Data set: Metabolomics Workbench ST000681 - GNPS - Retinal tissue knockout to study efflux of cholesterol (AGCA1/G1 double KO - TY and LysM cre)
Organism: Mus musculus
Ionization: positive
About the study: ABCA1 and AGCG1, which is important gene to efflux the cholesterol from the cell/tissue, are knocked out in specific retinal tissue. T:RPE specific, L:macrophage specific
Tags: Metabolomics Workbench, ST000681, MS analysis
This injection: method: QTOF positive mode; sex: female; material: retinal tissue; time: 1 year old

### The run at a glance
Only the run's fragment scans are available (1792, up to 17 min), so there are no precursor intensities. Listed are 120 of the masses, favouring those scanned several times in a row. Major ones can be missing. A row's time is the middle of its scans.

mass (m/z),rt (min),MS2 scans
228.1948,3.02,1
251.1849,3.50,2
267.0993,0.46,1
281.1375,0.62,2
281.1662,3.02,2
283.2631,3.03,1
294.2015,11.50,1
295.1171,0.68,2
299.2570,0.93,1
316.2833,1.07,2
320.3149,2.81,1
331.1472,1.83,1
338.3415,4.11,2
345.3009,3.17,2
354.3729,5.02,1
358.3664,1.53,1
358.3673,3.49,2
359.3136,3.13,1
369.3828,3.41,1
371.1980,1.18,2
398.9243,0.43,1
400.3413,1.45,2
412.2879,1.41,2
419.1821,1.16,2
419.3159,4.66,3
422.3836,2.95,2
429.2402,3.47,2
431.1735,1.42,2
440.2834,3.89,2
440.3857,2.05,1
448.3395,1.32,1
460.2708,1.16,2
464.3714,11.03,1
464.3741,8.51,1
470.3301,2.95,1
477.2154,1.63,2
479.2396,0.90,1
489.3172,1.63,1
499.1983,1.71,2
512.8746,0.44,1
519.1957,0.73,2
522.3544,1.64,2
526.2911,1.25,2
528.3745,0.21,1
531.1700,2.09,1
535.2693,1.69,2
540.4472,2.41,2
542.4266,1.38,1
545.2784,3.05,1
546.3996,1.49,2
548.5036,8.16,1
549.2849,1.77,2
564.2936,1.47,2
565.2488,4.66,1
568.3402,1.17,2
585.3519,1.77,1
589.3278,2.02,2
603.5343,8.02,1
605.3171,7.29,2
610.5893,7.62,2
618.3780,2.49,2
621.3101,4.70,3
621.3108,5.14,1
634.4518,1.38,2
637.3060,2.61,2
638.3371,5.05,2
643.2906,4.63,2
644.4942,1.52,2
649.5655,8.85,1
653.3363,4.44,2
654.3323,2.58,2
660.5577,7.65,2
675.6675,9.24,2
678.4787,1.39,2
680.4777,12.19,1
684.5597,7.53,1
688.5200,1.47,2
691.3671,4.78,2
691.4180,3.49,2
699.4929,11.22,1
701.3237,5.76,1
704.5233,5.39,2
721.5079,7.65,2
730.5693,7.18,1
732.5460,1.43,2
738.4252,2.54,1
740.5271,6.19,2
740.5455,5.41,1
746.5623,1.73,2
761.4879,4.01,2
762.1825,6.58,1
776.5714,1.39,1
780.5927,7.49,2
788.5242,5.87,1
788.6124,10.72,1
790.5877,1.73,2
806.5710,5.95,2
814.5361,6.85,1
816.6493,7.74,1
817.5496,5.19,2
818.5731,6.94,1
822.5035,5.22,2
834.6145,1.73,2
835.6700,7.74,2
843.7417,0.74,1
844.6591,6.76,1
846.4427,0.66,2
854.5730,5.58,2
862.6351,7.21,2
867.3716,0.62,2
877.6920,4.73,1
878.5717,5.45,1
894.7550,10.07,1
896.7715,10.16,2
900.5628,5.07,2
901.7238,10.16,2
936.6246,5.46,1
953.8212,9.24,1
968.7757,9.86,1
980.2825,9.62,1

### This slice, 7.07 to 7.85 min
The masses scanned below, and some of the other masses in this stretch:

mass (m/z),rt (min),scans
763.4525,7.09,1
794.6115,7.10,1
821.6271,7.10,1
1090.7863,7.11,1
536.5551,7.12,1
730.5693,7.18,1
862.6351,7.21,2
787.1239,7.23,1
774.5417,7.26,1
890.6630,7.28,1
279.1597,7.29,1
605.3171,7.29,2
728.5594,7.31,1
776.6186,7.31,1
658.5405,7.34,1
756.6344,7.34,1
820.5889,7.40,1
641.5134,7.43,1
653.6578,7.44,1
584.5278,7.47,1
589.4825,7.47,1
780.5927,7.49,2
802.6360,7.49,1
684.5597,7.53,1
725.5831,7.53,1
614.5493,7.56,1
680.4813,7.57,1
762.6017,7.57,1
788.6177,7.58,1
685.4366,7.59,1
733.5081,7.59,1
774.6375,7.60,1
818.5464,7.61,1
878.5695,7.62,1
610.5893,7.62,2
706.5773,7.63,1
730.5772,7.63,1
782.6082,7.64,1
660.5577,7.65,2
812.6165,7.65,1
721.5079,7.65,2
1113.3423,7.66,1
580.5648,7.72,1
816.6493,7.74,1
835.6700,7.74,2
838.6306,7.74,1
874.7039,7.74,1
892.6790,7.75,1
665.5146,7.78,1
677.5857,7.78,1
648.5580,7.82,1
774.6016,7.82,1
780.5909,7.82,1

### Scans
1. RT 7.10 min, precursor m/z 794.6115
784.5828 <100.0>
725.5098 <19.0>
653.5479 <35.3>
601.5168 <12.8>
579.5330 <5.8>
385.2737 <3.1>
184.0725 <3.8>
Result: Best ion formula, uncertain: C46H85NO7P+. This scan alone may not settle the call. Some main peaks are unassigned, so the spectrum may be mixed.

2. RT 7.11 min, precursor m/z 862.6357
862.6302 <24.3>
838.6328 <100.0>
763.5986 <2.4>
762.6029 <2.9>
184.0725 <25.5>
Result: Best ion formula, uncertain: C50H89NO8P+.

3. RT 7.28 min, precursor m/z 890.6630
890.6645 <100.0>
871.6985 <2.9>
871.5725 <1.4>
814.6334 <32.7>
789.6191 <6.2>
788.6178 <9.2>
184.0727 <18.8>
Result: PC 44:6, C52H92NO8P, [M+H]+; phosphatidylcholine by its class-specific fragments. Sum composition; the individual chains are not resolved.
Peaks:
  m/z 184.0727 C5H15NO4P+
  m/z 814.6334 C46H89NO8P+ (C6H4 lost)
  m/z 890.6645 precursor

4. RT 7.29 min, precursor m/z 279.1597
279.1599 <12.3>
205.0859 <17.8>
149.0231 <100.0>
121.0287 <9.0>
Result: Tentatively Dibutyl phthalate, CCCCOC(=O)c1ccccc1C(=O)OCCCC or a related isomer (C16H22O4, [M+H]+). (p = 0.52).
Peaks:
  m/z 121.0287 C7H5O2+
  m/z 149.0231 C8H5O3+
  m/z 205.0859 C12H13O3+ (C4H10O lost)
  m/z 279.1599 precursor

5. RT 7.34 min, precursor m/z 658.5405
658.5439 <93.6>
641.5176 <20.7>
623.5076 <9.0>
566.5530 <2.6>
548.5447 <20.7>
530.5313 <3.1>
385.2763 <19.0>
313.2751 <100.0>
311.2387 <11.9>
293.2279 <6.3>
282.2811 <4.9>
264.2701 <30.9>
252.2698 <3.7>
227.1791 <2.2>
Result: Ion formula C41H72NO5+; adduct and structure open. (p = 1.00).
Peaks:
  m/z 264.2701 C18H34N+
  m/z 293.2279 C22H29+
  m/z 311.2387 C22H31O+
  m/z 313.2751 C19H37O3+
  m/z 641.5176 C41H69O5+ (NH3 lost)
  m/z 658.5439 precursor

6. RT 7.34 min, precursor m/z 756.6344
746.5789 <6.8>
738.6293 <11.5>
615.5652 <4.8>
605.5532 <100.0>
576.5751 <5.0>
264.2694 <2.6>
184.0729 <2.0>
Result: C44H86NO8+; most likely C44H85NO8 as [M+H]+. No structure assigned. (p = 0.94).
Peaks:
  m/z 576.5751 C38H74NO2+

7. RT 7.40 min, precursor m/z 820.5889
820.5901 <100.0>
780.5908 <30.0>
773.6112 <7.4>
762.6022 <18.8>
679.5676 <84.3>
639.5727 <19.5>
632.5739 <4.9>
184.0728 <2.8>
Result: [M+H]+ of PE 42:6, C47H82NO8P (rule-based lipid annotation).
Peaks:
  m/z 639.5727 C43H75O3+
  m/z 679.5676 C45H75O4+
  m/z 820.5901 precursor

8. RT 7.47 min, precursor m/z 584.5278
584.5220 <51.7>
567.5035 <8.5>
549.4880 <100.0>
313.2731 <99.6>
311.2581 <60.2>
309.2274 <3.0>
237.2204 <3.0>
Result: DG 16:0_16:1, C35H66O5, [M+NH4]+; diacylglycerol by its class-specific fragments. Chain lengths come from the fragments; sn-positions and double-bond positions are open.
Peaks:
  m/z 311.2581 C19H35O3+
  m/z 313.2731 C19H37O3+
  m/z 549.4880 C35H65O4+ (H2O + NH3 lost)
  m/z 584.5220 precursor

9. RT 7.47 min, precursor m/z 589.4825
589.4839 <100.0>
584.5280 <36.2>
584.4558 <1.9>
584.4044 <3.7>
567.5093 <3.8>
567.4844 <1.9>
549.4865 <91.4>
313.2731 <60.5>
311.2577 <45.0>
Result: Appears at about the same time as scan 8, and together they fit one molecule, C35H66O5, as [M+NH4]+ there and [M+Na]+ here. The ion is then C35H66NaO5+.
Peaks:
  m/z 311.2577 C19H35O3+
  m/z 313.2731 C19H37O3+
  m/z 589.4839 precursor

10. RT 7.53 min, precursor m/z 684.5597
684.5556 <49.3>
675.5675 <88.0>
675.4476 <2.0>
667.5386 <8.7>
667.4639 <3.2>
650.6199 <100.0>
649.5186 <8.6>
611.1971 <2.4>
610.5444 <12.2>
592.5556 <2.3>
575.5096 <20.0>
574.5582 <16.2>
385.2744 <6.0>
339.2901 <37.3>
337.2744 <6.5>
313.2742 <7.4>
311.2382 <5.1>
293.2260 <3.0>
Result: Lipid: DG 18:1_22:6 (C43H70O5, [M+NH4]+). Double-bond positions are not determined.
Peaks:
  m/z 311.2382 C22H31O+
  m/z 313.2742 C19H37O3+
  m/z 337.2744 C21H37O3+
  m/z 339.2901 C21H39O3+
  m/z 385.2744 C25H37O3+
  m/z 575.5096 C40H65NO+•
  m/z 649.5186 C43H69O4+ (H2O + NH3 lost)
  m/z 684.5556 precursor

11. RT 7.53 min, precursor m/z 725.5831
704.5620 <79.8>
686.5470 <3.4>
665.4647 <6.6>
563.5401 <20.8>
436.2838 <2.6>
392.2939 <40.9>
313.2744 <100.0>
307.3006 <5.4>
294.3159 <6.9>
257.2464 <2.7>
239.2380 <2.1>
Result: Ion formula C45H77N2O5+; adduct and structure open. This ion alone may not settle the call. (p = 0.92).
Peaks:
  m/z 294.3159 C20H40N+
  m/z 307.3006 C21H39O+
  m/z 313.2744 C19H37O3+
  m/z 392.2939 C27H38NO+
  m/z 563.5401 C37H71O3+

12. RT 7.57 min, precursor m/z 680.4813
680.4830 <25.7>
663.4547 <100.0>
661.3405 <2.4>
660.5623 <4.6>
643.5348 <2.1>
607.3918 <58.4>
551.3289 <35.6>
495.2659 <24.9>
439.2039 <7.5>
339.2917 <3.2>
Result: [M+NH4]+ of C42H63O4P; probably Tris(2,4-di-tert-butylphenyl)phosphate, CC(C)(C)c1ccc(OP(=O)(Oc2ccc(C(C)(C)C)cc2C(C)(C)C)Oc2ccc(C(C)(C)C)cc2C(C)(C)C)c(C(C)(C)C)c1 or a near isomer. (p = 0.78).
Chance of each structure for C42H63O4P [M+NH4]+:
  Tris(2,4-di-tert-butylphenyl)phosphate, CC(C)(C)c1ccc(OP(=O)(Oc2ccc(C(C)(C)C)cc2C(C)(C)C)Oc2ccc(C(C)(C)C)cc2C(C)(C)C)c(C(C)(C)C)c1: 42%
  tris(3,5-ditert-butylphenyl) phosphate, CC(C)(C)c1cc(OP(=O)(Oc2cc(C(C)(C)C)cc(C(C)(C)C)c2)Oc2cc(C(C)(C)C)cc(C(C)(C)C)c2)cc(C(C)(C)C)c1: 4%
  none of these: 54%
Peaks:
  m/z 439.2039 C26H32O4P+
  m/z 495.2659 C30H40O4P+
  m/z 551.3289 C34H48O4P+
  m/z 607.3918 C38H56O4P+ (C4H11N lost)
  m/z 663.4547 C42H64O4P+ (NH3 lost)
  m/z 680.4830 precursor

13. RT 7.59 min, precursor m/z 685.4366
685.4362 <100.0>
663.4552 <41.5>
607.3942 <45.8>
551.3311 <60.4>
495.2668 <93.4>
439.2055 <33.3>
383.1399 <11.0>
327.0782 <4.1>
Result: Comes out with scan 12, and together they fit one molecule, C42H63O4P, as [M+NH4]+ there and [M+Na]+ here. C42H63O4P, [M+Na]+: Tris(2,4-di-tert-butylphenyl)phosphate or an isomer (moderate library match). CC(C)(C)c1ccc(OP(=O)(Oc2ccc(C(C)(C)C)cc2C(C)(C)C)Oc2ccc(C(C)(C)C)cc2C(C)(C)C)c(C(C)(C)C)c1.
Peaks:
  m/z 439.2055 C26H32O4P+
  m/z 495.2668 C30H40O4P+
  m/z 551.3311 C34H48O4P+
  m/z 607.3942 C38H56O4P+ (C4H7Na lost)
  m/z 685.4362 precursor

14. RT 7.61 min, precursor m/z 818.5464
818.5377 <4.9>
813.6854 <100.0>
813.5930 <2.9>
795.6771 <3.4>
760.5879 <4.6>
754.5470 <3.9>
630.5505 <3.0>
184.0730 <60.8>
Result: Best ion formula, uncertain: C45H82KNO7P+. This ion alone may not settle the call.

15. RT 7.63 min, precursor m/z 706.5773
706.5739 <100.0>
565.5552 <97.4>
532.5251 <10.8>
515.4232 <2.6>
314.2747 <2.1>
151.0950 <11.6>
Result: C39H81NO7P+; most likely C39H80NO7P as [M+H]+. No structure assigned. This scan alone may not settle the call. (p = 0.87).
Peaks:
  m/z 565.5552 C37H73O3+
  m/z 706.5739 precursor

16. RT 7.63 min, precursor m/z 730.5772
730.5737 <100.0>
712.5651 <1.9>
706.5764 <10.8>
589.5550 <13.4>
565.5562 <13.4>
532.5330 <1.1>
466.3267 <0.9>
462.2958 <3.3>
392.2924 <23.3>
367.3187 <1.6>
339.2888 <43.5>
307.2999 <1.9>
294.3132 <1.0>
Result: Ion formula C41H81NO7P+; adduct and structure open. (p = 1.00).
Peaks:
  m/z 307.2999 C21H39O+
  m/z 339.2888 C21H39O3+
  m/z 462.2958 C23H45NO6P+
  m/z 565.5562 C37H73O3+
  m/z 589.5550 C39H73O3+
  m/z 712.5651 C41H79NO6P+ (H2O lost)
  m/z 730.5737 precursor

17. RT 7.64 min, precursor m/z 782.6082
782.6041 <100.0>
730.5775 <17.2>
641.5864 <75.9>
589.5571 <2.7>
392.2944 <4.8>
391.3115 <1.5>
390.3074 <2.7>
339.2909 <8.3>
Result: C45H85NO7P+; most likely C45H84NO7P as [M+H]+. No structure assigned. (p = 0.92).
Peaks:
  m/z 339.2909 C21H39O3+
  m/z 641.5864 C43H77O3+
  m/z 730.5775 C41H81NO7P+ (C4H4 lost)
  m/z 782.6041 precursor

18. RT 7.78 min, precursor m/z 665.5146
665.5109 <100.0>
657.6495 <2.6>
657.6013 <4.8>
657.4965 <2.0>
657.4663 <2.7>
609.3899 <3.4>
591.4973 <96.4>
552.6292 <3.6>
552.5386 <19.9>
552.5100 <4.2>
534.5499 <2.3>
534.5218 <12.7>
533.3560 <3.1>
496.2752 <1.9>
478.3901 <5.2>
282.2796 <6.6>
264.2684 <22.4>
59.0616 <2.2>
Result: Best ion formula, uncertain: C41H70NaO5+.

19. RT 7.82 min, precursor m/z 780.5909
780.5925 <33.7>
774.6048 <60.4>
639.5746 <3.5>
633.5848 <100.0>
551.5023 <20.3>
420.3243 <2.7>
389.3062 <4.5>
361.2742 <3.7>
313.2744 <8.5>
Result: Ion formula C45H83NO7P+; adduct and structure open. (p = 0.92).
Peaks:
  m/z 313.2744 C19H37O3+
  m/z 389.3062 C25H41O3+
  m/z 551.5023 C35H67O4+
  m/z 780.5925 precursor

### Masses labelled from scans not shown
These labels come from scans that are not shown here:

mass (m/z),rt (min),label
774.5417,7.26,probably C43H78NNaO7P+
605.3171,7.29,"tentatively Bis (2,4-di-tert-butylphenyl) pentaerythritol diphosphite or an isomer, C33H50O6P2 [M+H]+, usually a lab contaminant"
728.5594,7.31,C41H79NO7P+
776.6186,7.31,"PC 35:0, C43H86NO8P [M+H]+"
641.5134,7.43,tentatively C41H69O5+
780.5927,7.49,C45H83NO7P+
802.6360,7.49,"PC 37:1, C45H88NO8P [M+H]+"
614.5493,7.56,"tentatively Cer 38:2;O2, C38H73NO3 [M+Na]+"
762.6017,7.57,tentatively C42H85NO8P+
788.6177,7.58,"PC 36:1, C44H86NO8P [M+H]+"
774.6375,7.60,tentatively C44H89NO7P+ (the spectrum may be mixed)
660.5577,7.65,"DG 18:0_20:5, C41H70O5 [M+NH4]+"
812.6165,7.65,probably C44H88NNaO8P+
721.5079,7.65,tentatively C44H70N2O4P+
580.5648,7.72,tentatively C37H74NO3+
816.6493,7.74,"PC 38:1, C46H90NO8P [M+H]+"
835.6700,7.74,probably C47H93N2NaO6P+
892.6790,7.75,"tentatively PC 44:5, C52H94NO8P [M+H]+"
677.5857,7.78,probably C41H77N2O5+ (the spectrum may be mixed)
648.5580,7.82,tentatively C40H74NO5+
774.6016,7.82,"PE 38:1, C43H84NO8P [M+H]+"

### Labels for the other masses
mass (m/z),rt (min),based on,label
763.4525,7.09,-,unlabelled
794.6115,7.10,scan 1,tentatively C46H85NO7P+ (the spectrum may be mixed)
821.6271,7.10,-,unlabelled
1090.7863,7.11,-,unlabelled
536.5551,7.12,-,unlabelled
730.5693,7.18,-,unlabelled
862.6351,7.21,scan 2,tentatively C50H89NO8P+
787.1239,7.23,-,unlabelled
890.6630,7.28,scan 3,"PC 44:6, C52H92NO8P [M+H]+"
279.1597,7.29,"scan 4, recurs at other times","tentatively Dibutyl phthalate or an isomer, C16H22O4 [M+H]+, usually a lab contaminant (perhaps background, or a peak's tail)"
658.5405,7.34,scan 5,C41H72NO5+
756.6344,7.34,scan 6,probably C44H85NO8 [M+H]+
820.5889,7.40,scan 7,"PE 42:6, C47H82NO8P [M+H]+"
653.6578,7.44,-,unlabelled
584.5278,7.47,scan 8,"DG 16:0_16:1, C35H66O5 [M+NH4]+"
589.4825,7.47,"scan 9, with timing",probably [M+Na]+ of the molecule that gives 584.5278 (DG 16:0_16:1)
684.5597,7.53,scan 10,"DG 18:1_22:6, C43H70O5 [M+NH4]+"
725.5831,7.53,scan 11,probably C45H77N2O5+
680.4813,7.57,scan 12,"likely Tris(2,4-di-tert-butylphenyl)phosphate or an isomer, C42H63O4P [M+NH4]+, usually a lab contaminant"
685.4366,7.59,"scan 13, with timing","probably [M+Na]+ of the molecule that gives 680.4813 (likely Tris(2,4-di-tert-butylphenyl)phosphate or an isomer), usually a lab contaminant"
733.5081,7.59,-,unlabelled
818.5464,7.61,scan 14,tentatively C45H82KNO7P+
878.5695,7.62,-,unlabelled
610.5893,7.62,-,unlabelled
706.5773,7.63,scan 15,probably C39H80NO7P [M+H]+
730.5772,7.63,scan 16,C41H81NO7P+
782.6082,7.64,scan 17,probably C45H84NO7P [M+H]+
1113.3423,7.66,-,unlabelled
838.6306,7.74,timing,probably [M+Na]+ of the molecule that gives 816.6493 (PC 38:1)
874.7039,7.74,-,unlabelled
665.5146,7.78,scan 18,tentatively C41H70NaO5+
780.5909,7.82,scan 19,C45H83NO7P+

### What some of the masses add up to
- At 7.47 min, 2 masses probably come from one molecule, DG 16:0_16:1 (C35H66O5): 584.5278 [M+NH4]+ and 589.4825 [M+Na]+.
- At 7.57 min, 2 masses probably come from one molecule, likely Tris(2,4-di-tert-butylphenyl)phosphate or an isomer (C42H63O4P), usually a lab contaminant: 680.4813 [M+NH4]+ and 685.4366 [M+Na]+.
- At 7.74 min, 2 masses probably come from one molecule, PC 38:1 (C46H90NO8P): 816.6493 [M+H]+ and 838.6306 [M+Na]+.